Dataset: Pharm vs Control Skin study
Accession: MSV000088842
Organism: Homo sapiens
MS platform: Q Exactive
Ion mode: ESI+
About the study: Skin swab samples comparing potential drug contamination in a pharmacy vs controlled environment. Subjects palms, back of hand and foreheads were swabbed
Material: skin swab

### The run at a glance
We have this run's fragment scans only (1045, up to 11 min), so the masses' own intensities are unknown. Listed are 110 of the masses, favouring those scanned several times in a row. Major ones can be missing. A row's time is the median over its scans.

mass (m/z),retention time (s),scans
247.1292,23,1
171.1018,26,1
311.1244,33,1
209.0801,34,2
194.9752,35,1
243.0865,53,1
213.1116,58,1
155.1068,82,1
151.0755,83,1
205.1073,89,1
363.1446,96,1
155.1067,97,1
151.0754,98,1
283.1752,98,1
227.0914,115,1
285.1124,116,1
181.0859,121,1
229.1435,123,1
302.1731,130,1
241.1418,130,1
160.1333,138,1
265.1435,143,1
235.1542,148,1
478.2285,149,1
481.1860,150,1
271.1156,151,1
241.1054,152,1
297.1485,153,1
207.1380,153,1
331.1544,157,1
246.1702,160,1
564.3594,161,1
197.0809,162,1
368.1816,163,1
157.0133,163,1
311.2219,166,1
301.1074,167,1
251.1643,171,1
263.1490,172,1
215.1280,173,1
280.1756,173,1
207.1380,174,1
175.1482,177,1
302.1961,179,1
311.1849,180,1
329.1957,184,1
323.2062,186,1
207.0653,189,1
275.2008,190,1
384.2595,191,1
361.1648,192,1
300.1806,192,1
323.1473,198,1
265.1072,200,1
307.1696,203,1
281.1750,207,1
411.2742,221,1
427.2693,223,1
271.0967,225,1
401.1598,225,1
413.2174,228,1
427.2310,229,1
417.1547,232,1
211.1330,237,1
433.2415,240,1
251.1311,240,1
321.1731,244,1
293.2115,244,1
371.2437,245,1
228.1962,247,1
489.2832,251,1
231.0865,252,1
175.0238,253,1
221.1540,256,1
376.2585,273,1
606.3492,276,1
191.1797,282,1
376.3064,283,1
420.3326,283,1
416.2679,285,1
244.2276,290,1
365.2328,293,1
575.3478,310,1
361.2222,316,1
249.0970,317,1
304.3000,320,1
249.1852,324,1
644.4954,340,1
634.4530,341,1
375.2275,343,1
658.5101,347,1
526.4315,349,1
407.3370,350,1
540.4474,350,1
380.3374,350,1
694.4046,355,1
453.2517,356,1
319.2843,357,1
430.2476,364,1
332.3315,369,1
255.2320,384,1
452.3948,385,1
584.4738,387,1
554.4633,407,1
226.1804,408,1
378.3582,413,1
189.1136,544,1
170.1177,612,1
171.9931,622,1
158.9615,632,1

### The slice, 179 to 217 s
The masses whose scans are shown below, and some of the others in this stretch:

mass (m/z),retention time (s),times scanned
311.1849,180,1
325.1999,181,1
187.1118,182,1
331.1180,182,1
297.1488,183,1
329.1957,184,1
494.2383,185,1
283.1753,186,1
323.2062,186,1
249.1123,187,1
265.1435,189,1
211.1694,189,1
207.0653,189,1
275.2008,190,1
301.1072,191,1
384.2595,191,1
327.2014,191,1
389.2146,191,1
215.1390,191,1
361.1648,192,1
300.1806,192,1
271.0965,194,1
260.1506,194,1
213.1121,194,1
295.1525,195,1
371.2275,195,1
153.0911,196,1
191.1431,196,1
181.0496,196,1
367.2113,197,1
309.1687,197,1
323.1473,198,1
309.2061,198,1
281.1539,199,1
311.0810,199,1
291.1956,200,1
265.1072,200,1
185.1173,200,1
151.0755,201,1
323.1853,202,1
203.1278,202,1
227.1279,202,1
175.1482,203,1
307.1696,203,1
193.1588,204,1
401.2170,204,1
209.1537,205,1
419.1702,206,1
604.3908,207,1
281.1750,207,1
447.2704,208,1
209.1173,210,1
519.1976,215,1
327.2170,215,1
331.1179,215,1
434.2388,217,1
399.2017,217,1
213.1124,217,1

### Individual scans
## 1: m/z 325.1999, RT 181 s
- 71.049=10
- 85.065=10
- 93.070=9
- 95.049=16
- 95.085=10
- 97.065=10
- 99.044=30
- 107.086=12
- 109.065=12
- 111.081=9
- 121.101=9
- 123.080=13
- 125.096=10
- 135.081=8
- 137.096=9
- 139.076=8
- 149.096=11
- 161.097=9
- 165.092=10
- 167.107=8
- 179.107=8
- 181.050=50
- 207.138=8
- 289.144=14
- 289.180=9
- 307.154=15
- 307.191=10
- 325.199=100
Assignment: Fragments with one fitting formula: 165.092 C10H13O2+, 149.096 C10H13O+, 139.076 C8H11O2+, 137.096 C9H13O+, 135.081 C9H11O+, 125.096 C8H13O+, 123.080 C8H11O+, 121.101 C9H13+, 111.081 C7H11O+, 109.065 C7H9O+, 107.086 C8H11+, 99.044 C5H7O2+, 97.065 C6H9O+, 95.085 C7H11+, 95.049 C6H7O+, 93.070 C7H9+, 85.065 C5H9O+, 71.049 C4H7O+. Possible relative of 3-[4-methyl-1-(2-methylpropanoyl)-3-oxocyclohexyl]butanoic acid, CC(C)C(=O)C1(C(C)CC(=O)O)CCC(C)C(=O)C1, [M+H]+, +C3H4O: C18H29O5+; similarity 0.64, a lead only.

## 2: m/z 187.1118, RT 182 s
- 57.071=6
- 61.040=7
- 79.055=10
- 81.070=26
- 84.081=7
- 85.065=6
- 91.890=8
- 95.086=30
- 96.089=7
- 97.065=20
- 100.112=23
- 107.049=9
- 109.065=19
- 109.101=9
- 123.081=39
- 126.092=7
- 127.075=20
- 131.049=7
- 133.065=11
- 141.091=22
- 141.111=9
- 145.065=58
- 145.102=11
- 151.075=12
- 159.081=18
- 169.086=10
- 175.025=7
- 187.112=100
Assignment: Neutral losses: C2H4 to 159.081, C2H2O to 145.102, C3H6 to 145.065, C6H6 to 109.065. Fragments with one fitting formula: 109.101 C8H13+, 109.065 C7H9O+, 107.049 C7H7O+, 95.086 C7H11+, 81.070 C6H9+, 79.055 C6H7+.

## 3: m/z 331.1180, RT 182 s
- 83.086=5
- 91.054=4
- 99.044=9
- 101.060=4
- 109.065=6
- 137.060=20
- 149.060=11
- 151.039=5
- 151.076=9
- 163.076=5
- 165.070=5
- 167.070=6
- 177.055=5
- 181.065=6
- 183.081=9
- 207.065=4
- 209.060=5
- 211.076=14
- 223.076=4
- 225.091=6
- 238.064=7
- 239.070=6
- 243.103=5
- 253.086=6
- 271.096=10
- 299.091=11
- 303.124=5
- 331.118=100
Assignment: C18H19O6+; most likely C18H18O6 as [M+H]+. No structure assigned. (p = 0.76).
Fragment ions: 83.086 = C6H11+; 91.054 = C7H7+; 99.044 = C5H7O2+; 101.060 = C5H9O2+; 109.065 = C7H9O+; 137.060 = C8H9O2+; 149.060 = C9H9O2+; 151.039 = C8H7O3+; 151.076 = C9H11O2+; 163.076 = C10H11O2+; 165.070 = C13H9+; 167.070 = C9H11O3+; 177.055 = C10H9O3+; 181.065 = C13H9O+; 183.081 = C13H11O+; 207.065 = C11H11O4+; 209.060 = C14H9O2+; 211.076 = C14H11O2+; 223.076 = C15H11O2+; 225.091 = C15H13O2+; 238.064 = C15H10O3+•; 239.070 = C15H11O3+ (C3H8O3 lost); 253.086 = C16H13O3+ (C2H6O3 lost); 271.096 = C16H15O4+ (C2H4O2 lost); 299.091 = C17H15O5+ (CH4O lost); 303.124 = C17H19O5+ (CO lost); 331.118 = C18H19O6+ (precursor)

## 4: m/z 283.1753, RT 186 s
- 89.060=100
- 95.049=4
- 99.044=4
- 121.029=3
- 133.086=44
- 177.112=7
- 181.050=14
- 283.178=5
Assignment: Level 3: C12H26O7 | [M+H]+ | Hexaethylene glycol or isomer | OCCOCCOCCOCCOCCOCCO. Class: Organic oxygen compounds > Organooxygen compounds.
Fragment ions: 89.060 = C4H9O2+; 133.086 = C6H13O3+; 177.112 = C8H17O4+; 283.178 = C12H27O7+ (precursor)

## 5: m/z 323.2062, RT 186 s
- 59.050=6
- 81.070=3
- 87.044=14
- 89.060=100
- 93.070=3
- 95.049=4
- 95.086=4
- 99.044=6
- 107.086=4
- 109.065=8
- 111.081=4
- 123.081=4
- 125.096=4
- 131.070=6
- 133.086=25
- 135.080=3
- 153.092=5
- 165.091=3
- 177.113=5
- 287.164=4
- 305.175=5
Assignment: Ion formula probably C15H31O7+. Another ion of the same compound would help confirm this. (p = 0.84).
Fragment ions: 59.050 = C3H7O+; 87.044 = C4H7O2+; 89.060 = C4H9O2+; 99.044 = C5H7O2+; 109.065 = C7H9O+; 111.081 = C7H11O+; 123.081 = C8H11O+; 125.096 = C8H13O+; 131.070 = C6H11O3+; 133.086 = C6H13O3+; 153.092 = C9H13O2+; 177.113 = C8H17O4+

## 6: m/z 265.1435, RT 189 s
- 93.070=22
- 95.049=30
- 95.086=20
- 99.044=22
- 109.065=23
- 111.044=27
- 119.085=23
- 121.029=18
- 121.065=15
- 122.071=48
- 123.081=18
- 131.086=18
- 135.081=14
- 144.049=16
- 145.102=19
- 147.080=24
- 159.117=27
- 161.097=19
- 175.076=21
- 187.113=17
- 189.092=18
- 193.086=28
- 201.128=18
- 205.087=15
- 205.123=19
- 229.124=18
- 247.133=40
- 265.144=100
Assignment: C15H21O4+; most likely C15H20O4 as [M+H]+. No structure assigned. (p = 0.84).
Fragment ions: 93.070 = C7H9+; 95.049 = C6H7O+; 95.086 = C7H11+; 99.044 = C5H7O2+; 109.065 = C7H9O+; 111.044 = C6H7O2+; 119.085 = C9H11+; 121.029 = C7H5O2+; 121.065 = C8H9O+; 123.081 = C8H11O+; 131.086 = C10H11+; 135.081 = C9H11O+; 145.102 = C11H13+; 147.080 = C10H11O+; 159.117 = C12H15+; 161.097 = C11H13O+; 175.076 = C11H11O2+ (C4H10O2 lost); 187.113 = C13H15O+ (C2H6O3 lost); 189.092 = C12H13O2+ (C3H8O2 lost); 193.086 = C11H13O3+ (C4H8O lost); 201.128 = C14H17O+ (CH2O2 + H2O lost); 205.087 = C12H13O3+ (C3H8O lost); 205.123 = C13H17O2+ (C2H4O2 lost); 247.133 = C15H19O3+ (H2O lost); 265.144 = C15H21O4+ (precursor)

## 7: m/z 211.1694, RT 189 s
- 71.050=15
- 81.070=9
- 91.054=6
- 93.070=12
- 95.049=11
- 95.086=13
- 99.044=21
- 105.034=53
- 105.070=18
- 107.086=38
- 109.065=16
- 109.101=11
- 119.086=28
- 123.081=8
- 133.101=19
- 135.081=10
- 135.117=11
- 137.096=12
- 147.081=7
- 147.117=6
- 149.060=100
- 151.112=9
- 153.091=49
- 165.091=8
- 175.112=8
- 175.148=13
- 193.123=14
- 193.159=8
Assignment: C13H23O2+; most likely C13H22O2 as [M+H]+. No structure assigned. (p = 0.90).
Fragment ions: 71.050 = C4H7O+; 81.070 = C6H9+; 91.054 = C7H7+; 93.070 = C7H9+; 95.049 = C6H7O+; 95.086 = C7H11+; 99.044 = C5H7O2+; 105.070 = C8H9+; 107.086 = C8H11+; 109.065 = C7H9O+; 109.101 = C8H13+; 123.081 = C8H11O+ (C5H12O lost); 133.101 = C10H13+; 135.117 = C10H15+ (C3H8O2 lost); 137.096 = C9H13O+ (C4H10O lost); 147.117 = C11H15+; 151.112 = C10H15O+ (C3H8O lost); 153.091 = C9H13O2+ (C4H10 lost); 175.148 = C13H19+ (2 H2O lost); 193.159 = C13H21O+ (H2O lost)

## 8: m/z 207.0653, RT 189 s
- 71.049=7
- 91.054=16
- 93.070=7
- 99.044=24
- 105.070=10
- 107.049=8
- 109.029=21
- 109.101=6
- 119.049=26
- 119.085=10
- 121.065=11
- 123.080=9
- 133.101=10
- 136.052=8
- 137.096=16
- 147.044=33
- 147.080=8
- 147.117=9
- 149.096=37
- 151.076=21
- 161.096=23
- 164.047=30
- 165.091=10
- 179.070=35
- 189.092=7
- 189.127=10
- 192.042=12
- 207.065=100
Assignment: Ion formula C11H11O4+; adduct and structure open. (p = 1.00).
Fragment ions: 71.049 = C4H7O+; 91.054 = C7H7+; 93.070 = C7H9+; 99.044 = C5H7O2+; 105.070 = C8H9+; 107.049 = C7H7O+; 109.029 = C6H5O2+ (C5H6O2 lost); 119.049 = C8H7O+ (C3H4O3 lost); 119.085 = C9H11+ (C2O4 lost); 121.065 = C8H9O+ (C3H2O3 lost); 123.080 = C8H11O+ (C3O3 lost); 136.052 = C8H8O2+•; 147.044 = C9H7O2+ (C2H4O2 lost); 151.076 = C9H11O2+ (C2O2 lost); 164.047 = C9H8O3+•; 179.070 = C10H11O3+ (CO lost); 192.042 = C10H8O4+•; 207.065 = C11H11O4+ (precursor)

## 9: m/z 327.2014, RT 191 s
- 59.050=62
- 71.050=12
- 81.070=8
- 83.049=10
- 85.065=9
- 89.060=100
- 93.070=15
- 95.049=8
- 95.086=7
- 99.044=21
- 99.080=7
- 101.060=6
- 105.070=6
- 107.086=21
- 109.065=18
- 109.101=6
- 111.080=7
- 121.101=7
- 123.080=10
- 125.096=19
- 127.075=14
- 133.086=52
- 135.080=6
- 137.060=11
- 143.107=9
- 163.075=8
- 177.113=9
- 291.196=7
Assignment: [M+H]+ of C14H30O8; best candidate, uncertain: heptaethylene glycol, OCCOCCOCCOCCOCCOCCOCCO. This scan alone may not settle the call. (p = 0.54).
Structure candidates for C14H30O8 [M+H]+, most likely first: heptaethylene glycol, OCCOCCOCCOCCOCCOCCOCCO, p=0.54; COCCOCOCCOCCOCCOCOCCOC, p=0.04; not listed, p=0.42
Fragment ions: 59.050 = C3H7O+; 71.050 = C4H7O+; 81.070 = C6H9+; 83.049 = C5H7O+; 85.065 = C5H9O+; 89.060 = C4H9O2+; 93.070 = C7H9+; 95.049 = C6H7O+; 95.086 = C7H11+; 99.044 = C5H7O2+; 99.080 = C6H11O+; 101.060 = C5H9O2+; 105.070 = C8H9+; 107.086 = C8H11+; 109.065 = C7H9O+; 109.101 = C8H13+; 111.080 = C7H11O+; 121.101 = C9H13+; 123.080 = C8H11O+; 125.096 = C8H13O+; 127.075 = C7H11O2+; 133.086 = C6H13O3+; 135.080 = C9H11O+; 137.060 = C8H9O2+; 143.107 = C8H15O2+; 163.075 = C10H11O2+; 177.113 = C8H17O4+

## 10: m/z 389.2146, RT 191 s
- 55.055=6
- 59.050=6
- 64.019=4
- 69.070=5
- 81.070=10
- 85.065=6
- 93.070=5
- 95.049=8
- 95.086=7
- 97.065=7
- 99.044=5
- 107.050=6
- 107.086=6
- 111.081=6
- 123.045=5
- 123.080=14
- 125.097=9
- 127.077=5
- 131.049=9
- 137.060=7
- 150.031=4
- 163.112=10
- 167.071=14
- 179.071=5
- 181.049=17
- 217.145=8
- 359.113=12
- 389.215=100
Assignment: C17H34NaO8+; most likely C17H34O8 as [M+Na]+. No structure assigned. Another ion of the same compound would help confirm this. (p = 0.75).
Fragment ions: 55.055 = C4H7+; 59.050 = C3H7O+; 69.070 = C5H9+; 81.070 = C6H9+; 85.065 = C5H9O+; 93.070 = C7H9+; 95.049 = C6H7O+; 95.086 = C7H11+; 97.065 = C6H9O+; 99.044 = C5H7O2+; 107.050 = C7H7O+; 107.086 = C8H11+; 111.081 = C7H11O+; 123.045 = C7H7O2+; 123.080 = C8H11O+; 125.097 = C8H13O+; 131.049 = C9H7O+; 137.060 = C8H9O2+; 150.031 = C8H6O3+•; 163.112 = C11H15O+; 167.071 = C9H11O3+; 179.071 = C10H11O3+; 181.049 = C9H9O4+; 217.145 = C11H21O4+; 389.215 = C17H34NaO8+ (precursor)

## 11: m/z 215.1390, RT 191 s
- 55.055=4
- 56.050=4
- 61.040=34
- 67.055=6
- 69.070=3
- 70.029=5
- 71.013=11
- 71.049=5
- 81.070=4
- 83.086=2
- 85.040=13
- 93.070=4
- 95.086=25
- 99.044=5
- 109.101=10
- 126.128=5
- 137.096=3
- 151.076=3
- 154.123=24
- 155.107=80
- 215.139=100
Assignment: [M+H]+ of C10H18N2O3; best candidate, uncertain: Dethiobiotin, CC1NC(=O)NC1CCCCCC(=O)O. (p = 0.59).
Structure candidates for C10H18N2O3 [M+H]+, most likely first: Dethiobiotin, CC1NC(=O)NC1CCCCCC(=O)O, p=0.59; not listed, p=0.41
Fragment ions: 55.055 = C4H7+; 56.050 = C3H6N+; 67.055 = C5H7+; 70.029 = C3H4NO+; 71.013 = C3H3O2+; 71.049 = C4H7O+; 81.070 = C6H9+; 85.040 = C3H5N2O+; 93.070 = C7H9+; 95.086 = C7H11+; 99.044 = C5H7O2+; 109.101 = C8H13+; 126.128 = C8H16N+ (C2H3NO3 lost); 154.123 = C9H16NO+ (CH3NO2 lost); 155.107 = C9H15O2+ (CH4N2O lost); 215.139 = C10H19N2O3+ (precursor)

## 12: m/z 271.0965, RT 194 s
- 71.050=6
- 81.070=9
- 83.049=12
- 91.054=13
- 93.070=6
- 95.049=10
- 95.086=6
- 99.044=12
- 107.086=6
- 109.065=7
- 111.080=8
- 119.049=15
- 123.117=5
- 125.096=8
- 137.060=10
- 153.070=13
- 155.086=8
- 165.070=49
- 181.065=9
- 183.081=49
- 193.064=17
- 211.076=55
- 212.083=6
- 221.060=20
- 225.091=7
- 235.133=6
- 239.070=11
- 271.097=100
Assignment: [M+H]+ of C16H14O4; a weak lead is COc1cc(C=Cc2ccc(O)c(C=O)c2)ccc1O or something close to it. (p = 0.50). Likely class: Stilbenes.
Structure candidates for C16H14O4 [M+H]+, most likely first: COc1cc(C=Cc2ccc(O)c(C=O)c2)ccc1O, p=0.12; COc1cc(C=Cc2ccc(O)cc2)cc(C=O)c1O (in silico), p=0.05; not listed, p=0.83
Fragment ions: 71.050 = C4H7O+; 81.070 = C6H9+; 83.049 = C5H7O+; 91.054 = C7H7+; 93.070 = C7H9+; 95.049 = C6H7O+; 99.044 = C5H7O2+; 107.086 = C8H11+; 109.065 = C7H9O+; 119.049 = C8H7O+; 137.060 = C8H9O2+; 153.070 = C12H9+; 155.086 = C12H11+; 165.070 = C13H9+; 181.065 = C13H9O+ (C3H6O3 lost); 183.081 = C13H11O+ (C3H4O3 lost); 193.064 = C14H9O+ (C2H6O3 lost); 211.076 = C14H11O2+ (C2H4O2 lost); 212.083 = C14H12O2+•; 221.060 = C15H9O2+; 225.091 = C15H13O2+ (CH2O2 lost); 239.070 = C15H11O3+ (CH4O lost); 271.097 = C16H15O4+ (precursor)

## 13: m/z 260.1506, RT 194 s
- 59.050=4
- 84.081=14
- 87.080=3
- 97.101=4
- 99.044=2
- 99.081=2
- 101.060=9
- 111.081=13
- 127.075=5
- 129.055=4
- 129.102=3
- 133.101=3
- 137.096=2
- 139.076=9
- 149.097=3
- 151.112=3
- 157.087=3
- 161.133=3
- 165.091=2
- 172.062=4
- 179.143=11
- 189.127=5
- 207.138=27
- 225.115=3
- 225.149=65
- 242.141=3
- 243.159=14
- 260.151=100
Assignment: Fragments with one fitting formula: 172.062 C8H6N5+, 139.076 C8H11O2+, 129.055 C6H9O3+, 127.075 C7H11O2+, 111.081 C7H11O+, 101.060 C5H9O2+, 97.101 C7H13+, 84.081 C5H10N+, 59.050 C3H7O+. Commonly read as 84.081 (lysine or pipecolate immonium), though other structures fit.

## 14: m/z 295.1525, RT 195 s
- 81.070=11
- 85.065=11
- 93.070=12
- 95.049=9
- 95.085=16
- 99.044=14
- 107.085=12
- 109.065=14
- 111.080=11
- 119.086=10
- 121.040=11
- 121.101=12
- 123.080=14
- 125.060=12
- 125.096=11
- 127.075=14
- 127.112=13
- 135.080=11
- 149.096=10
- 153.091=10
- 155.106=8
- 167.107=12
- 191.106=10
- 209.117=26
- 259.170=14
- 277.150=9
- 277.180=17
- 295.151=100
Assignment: Ion formula probably C14H24NaO5+. Another ion of the same compound would help confirm this. (p = 0.84).
Fragment ions: 81.070 = C6H9+; 85.065 = C5H9O+; 93.070 = C7H9+; 95.049 = C6H7O+; 95.085 = C7H11+; 99.044 = C5H7O2+; 107.085 = C8H11+; 109.065 = C7H9O+; 111.080 = C7H11O+; 119.086 = C9H11+; 121.101 = C9H13+; 123.080 = C8H11O+; 125.060 = C7H9O2+; 125.096 = C8H13O+; 127.075 = C7H11O2+; 127.112 = C8H15O+; 135.080 = C9H11O+; 149.096 = C10H13O+; 153.091 = C9H13O2+; 155.106 = C9H15O2+; 167.107 = C10H15O2+; 191.106 = C12H15O2+; 209.117 = C12H17O3+; 295.151 = C14H24NaO5+ (precursor)

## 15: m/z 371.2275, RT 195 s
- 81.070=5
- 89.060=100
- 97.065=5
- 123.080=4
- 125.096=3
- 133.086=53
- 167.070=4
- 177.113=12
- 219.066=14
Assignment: Likely Octaethylene glycol, OCCOCCOCCOCCOCCOCCOCCOCCO or a close isomer (C16H34O9, [M+H]+). (p = 0.89). Likely class: Organooxygen compounds.
Structure candidates for C16H34O9 [M+H]+, most likely first: Octaethylene glycol, OCCOCCOCCOCCOCCOCCOCCOCCO, p=0.44; not listed, p=0.56
Fragment ions: 81.070 = C6H9+; 89.060 = C4H9O2+; 97.065 = C6H9O+; 123.080 = C8H11O+; 133.086 = C6H13O3+; 177.113 = C8H17O4+

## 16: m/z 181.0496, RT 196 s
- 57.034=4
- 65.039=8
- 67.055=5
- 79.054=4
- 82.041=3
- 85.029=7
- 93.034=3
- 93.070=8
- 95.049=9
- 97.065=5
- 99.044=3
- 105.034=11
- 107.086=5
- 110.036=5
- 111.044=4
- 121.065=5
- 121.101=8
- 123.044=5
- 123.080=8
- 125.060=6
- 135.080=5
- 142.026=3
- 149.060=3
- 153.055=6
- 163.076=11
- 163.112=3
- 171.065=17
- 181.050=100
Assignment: Ion formula C9H9O4+; adduct and structure open. (p = 1.00).
Fragment ions: 57.034 = C3H5O+; 65.039 = C5H5+; 67.055 = C5H7+; 79.054 = C6H7+; 85.029 = C4H5O2+ (C5H4O2 lost); 93.034 = C6H5O+ (C3H4O3 lost); 93.070 = C7H9+ (C2O4 lost); 95.049 = C6H7O+ (C3H2O3 lost); 97.065 = C6H9O+ (C3O3 lost); 99.044 = C5H7O2+ (C4H2O2 lost); 105.034 = C7H5O+ (C2H4O3 lost); 110.036 = C6H6O2+•; 111.044 = C6H7O2+ (C3H2O2 lost); 123.044 = C7H7O2+ (C2H2O2 lost); 125.060 = C7H9O2+ (C2O2 lost); 142.026 = C6H6O4+•; 153.055 = C8H9O3+ (CO lost); 181.050 = C9H9O4+ (precursor)

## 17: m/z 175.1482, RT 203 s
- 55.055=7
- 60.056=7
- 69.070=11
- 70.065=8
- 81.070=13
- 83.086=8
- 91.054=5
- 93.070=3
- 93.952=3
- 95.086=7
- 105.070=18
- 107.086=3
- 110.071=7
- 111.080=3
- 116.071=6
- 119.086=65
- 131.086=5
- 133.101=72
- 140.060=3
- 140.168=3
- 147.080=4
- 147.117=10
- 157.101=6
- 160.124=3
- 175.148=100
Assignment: Neutral losses: C2H4 to 147.117, C3H6 to 133.101, C4H8 to 119.086. Fragments with one fitting formula: 147.117 C11H15+, 133.101 C10H13+, 131.086 C10H11+, 119.086 C9H11+, 105.070 C8H9+, 95.086 C7H11+, 91.054 C7H7+, 83.086 C6H11+, 81.070 C6H9+, 69.070 C5H9+.

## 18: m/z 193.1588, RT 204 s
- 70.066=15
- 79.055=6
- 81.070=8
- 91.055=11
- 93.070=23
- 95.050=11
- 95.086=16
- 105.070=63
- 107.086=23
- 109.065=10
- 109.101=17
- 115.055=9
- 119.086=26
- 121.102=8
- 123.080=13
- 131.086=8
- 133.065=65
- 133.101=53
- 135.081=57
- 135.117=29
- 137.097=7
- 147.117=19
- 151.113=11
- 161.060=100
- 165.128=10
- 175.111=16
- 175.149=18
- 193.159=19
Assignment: Neutral losses: H2O to 175.149, C3H6 to 151.113, C2H6O to 147.117. Fragments with one fitting formula: 147.117 C11H15+, 135.117 C10H15+, 135.081 C9H11O+, 133.101 C10H13+, 123.080 C8H11O+, 119.086 C9H11+, 109.101 C8H13+, 109.065 C7H9O+, 107.086 C8H11+, 105.070 C8H9+, 95.086 C7H11+, 95.050 C6H7O+, 93.070 C7H9+, 91.055 C7H7+, 81.070 C6H9+, 79.055 C6H7+.

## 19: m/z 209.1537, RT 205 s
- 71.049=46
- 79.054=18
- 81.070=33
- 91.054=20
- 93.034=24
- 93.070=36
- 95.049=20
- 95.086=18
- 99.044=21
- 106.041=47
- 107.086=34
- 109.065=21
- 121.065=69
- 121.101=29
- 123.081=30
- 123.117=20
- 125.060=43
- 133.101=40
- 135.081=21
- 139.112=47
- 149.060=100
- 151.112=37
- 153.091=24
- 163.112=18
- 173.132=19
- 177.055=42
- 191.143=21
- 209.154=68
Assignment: C13H21O2+; most likely C13H20O2 as [M+H]+. No structure assigned. (p = 0.81).
Structure candidates for C13H20O2 [M+H]+, most likely first: CC(=O)C=CC12OC1(C)CCCC2(C)C, p=0.10; hydroxy-beta-ionone, CC(=O)C=CC1=C(C)CC(O)CC1(C)C, p=0.06; not listed, p=0.84
Fragment ions: 71.049 = C4H7O+; 79.054 = C6H7+; 81.070 = C6H9+; 91.054 = C7H7+; 93.034 = C6H5O+; 93.070 = C7H9+; 95.049 = C6H7O+; 95.086 = C7H11+; 99.044 = C5H7O2+; 106.041 = C7H6O+•; 107.086 = C8H11+; 109.065 = C7H9O+; 121.065 = C8H9O+ (C5H12O lost); 121.101 = C9H13+ (C4H8O2 lost); 123.081 = C8H11O+ (C5H10O lost); 123.117 = C9H15+ (C4H6O2 lost); 125.060 = C7H9O2+ (C6H12 lost); 133.101 = C10H13+ (C3H8O2 lost); 135.081 = C9H11O+ (C4H10O lost); 139.112 = C9H15O+ (C4H6O lost); 151.112 = C10H15O+ (C3H6O lost); 153.091 = C9H13O2+ (C4H8 lost); 163.112 = C11H15O+ (C2H6O lost); 173.132 = C13H17+ (2 H2O lost); 191.143 = C13H19O+ (H2O lost); 209.154 = C13H21O2+ (precursor)

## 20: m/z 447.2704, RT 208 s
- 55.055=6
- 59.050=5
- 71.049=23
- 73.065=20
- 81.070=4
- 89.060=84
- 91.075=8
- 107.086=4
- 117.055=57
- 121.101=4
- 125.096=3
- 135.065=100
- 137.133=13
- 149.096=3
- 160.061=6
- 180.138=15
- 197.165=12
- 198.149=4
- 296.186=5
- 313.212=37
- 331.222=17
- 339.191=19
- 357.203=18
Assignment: Ranked ion formulas (unconfirmed): C21H39N2O8+ 0.54. Assuming C21H39N2O8+: assigned ions: 357.203 C17H29N2O6+, 313.212 C16H29N2O4+, 296.186 C16H26NO4+, 198.149 C11H20NO2+, 197.165 C11H21N2O+, 180.138 C11H18NO+, 160.061 C6H10NO4+, 137.133 C10H17+, 135.065 C5H11O4+, 117.055 C5H9O3+, 107.086 C8H11+, 91.075 C4H11O2+, 89.060 C4H9O2+, 73.065 C4H9O+, 71.049 C4H7O+, 59.050 C3H7O+, 55.055 C4H7+.

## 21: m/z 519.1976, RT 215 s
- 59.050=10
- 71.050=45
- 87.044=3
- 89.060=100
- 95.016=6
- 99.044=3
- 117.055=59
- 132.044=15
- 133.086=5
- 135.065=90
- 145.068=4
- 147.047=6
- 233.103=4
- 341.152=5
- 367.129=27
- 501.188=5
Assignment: Ranked ion formulas (unconfirmed): C25H31N2O10+ 0.84. If right, neutral C25H30N2O10, [M+H]+. Assuming C25H31N2O10+: assigned ions: 501.188 C25H29N2O9+, 367.129 C20H19N2O5+, 233.103 C10H17O6+, 135.065 C5H11O4+, 133.086 C6H13O3+, 132.044 C8H6NO+, 117.055 C5H9O3+, 89.060 C4H9O2+, 71.050 C4H7O+, 59.050 C3H7O+.

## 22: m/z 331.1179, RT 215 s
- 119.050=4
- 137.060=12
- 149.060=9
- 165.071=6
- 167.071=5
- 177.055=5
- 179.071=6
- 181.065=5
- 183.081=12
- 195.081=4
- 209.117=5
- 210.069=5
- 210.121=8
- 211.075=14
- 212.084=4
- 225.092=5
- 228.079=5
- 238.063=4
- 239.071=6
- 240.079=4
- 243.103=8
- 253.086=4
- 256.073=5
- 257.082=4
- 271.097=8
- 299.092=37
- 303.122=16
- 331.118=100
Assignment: C18H19O6+; most likely C18H18O6 as [M+H]+. No structure assigned. (p = 0.74).
Fragment ions: 119.050 = C8H7O+; 137.060 = C8H9O2+; 149.060 = C9H9O2+; 165.071 = C13H9+; 167.071 = C9H11O3+; 177.055 = C10H9O3+; 179.071 = C10H11O3+; 181.065 = C13H9O+; 183.081 = C13H11O+; 195.081 = C14H11O+; 210.069 = C14H10O2+•; 211.075 = C14H11O2+; 212.084 = C14H12O2+•; 225.092 = C15H13O2+; 228.079 = C14H12O3+•; 238.063 = C15H10O3+•; 239.071 = C15H11O3+ (C3H8O3 lost); 240.079 = C15H12O3+•; 243.103 = C15H15O3+ (C3H4O3 lost); 253.086 = C16H13O3+ (C2H6O3 lost); 256.073 = C15H12O4+•; 257.082 = C15H13O4+ (C3H6O2 lost); 271.097 = C16H15O4+ (C2H4O2 lost); 299.092 = C17H15O5+ (CH4O lost); 303.122 = C17H19O5+ (CO lost); 331.118 = C18H19O6+ (precursor)

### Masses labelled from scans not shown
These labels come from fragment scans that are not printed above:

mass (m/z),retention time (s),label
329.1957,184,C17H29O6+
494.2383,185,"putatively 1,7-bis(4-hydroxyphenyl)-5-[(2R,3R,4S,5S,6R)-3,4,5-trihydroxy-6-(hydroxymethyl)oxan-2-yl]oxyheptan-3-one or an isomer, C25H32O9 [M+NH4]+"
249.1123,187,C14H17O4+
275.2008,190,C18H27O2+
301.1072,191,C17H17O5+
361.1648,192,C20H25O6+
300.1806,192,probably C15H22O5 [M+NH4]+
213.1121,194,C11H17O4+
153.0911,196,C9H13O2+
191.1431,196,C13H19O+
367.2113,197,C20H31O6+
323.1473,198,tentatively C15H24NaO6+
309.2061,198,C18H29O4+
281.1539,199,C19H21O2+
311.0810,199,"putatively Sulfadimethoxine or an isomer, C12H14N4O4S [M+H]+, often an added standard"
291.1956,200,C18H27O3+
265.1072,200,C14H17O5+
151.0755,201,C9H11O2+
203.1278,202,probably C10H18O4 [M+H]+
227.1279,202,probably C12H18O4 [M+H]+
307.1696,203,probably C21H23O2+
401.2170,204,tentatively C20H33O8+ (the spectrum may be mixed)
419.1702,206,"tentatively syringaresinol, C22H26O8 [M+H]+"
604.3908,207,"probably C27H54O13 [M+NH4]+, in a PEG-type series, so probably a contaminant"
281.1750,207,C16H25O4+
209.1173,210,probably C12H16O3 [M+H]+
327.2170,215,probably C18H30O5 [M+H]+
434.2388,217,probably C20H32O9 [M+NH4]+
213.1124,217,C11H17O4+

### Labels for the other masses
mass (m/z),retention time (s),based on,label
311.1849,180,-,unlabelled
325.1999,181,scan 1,unlabelled
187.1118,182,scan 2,unlabelled
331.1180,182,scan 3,probably C18H18O6 [M+H]+
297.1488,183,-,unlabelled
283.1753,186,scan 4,"tentatively Hexaethylene glycol or an isomer, C12H26O7 [M+H]+, usually a lab contaminant"
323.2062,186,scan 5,tentatively C15H31O7+
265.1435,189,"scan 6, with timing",probably [M+H-H2O]+ of the molecule that gives 300.1806 (C15H22O5)
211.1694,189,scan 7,probably C13H22O2 [M+H]+
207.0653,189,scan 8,C11H11O4+
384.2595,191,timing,probably [M+NH4]+ of the molecule that gives 389.2146 (C17H34O8)
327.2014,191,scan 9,"tentatively heptaethylene glycol, C14H30O8 [M+H]+, usually a lab contaminant"
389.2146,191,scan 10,probably C17H34O8 [M+Na]+
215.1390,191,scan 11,"tentatively Dethiobiotin, C10H18N2O3 [M+H]+"
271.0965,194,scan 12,"tentatively COc1cc(C=Cc2ccc(O)c(C=O)c2)ccc1O or an isomer, C16H14O4 [M+H]+"
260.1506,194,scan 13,unlabelled
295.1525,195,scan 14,tentatively C14H24NaO5+
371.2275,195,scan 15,"likely Octaethylene glycol or an isomer, C16H34O9 [M+H]+, usually a lab contaminant"
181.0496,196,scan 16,C9H9O4+
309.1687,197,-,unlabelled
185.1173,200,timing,probably [M+H-H2O]+ of the molecule that gives 203.1278 (C10H18O4)
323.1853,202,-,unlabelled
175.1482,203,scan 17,unlabelled
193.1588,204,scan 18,unlabelled
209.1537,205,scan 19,probably C13H20O2 [M+H]+
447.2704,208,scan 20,unlabelled
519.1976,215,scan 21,unlabelled
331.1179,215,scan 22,probably C18H18O6 [M+H]+
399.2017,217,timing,probably [M+H-H2O]+ of the molecule that gives 434.2388 (C20H32O9)

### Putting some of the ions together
- At 191 s, 2 masses probably come from one molecule, C17H34O8: 389.2146 [M+Na]+ and 384.2595 [M+NH4]+.
- At 192 s, 2 masses probably come from one molecule, C15H22O5: 300.1806 [M+NH4]+ and 265.1435 [M+H-H2O]+.
- At 202 s, 2 masses probably come from one molecule, C10H18O4: 203.1278 [M+H]+ and 185.1173 [M+H-H2O]+.
- At 217 s, 2 masses probably come from one molecule, C20H32O9: 434.2388 [M+NH4]+ and 399.2017 [M+H-H2O]+.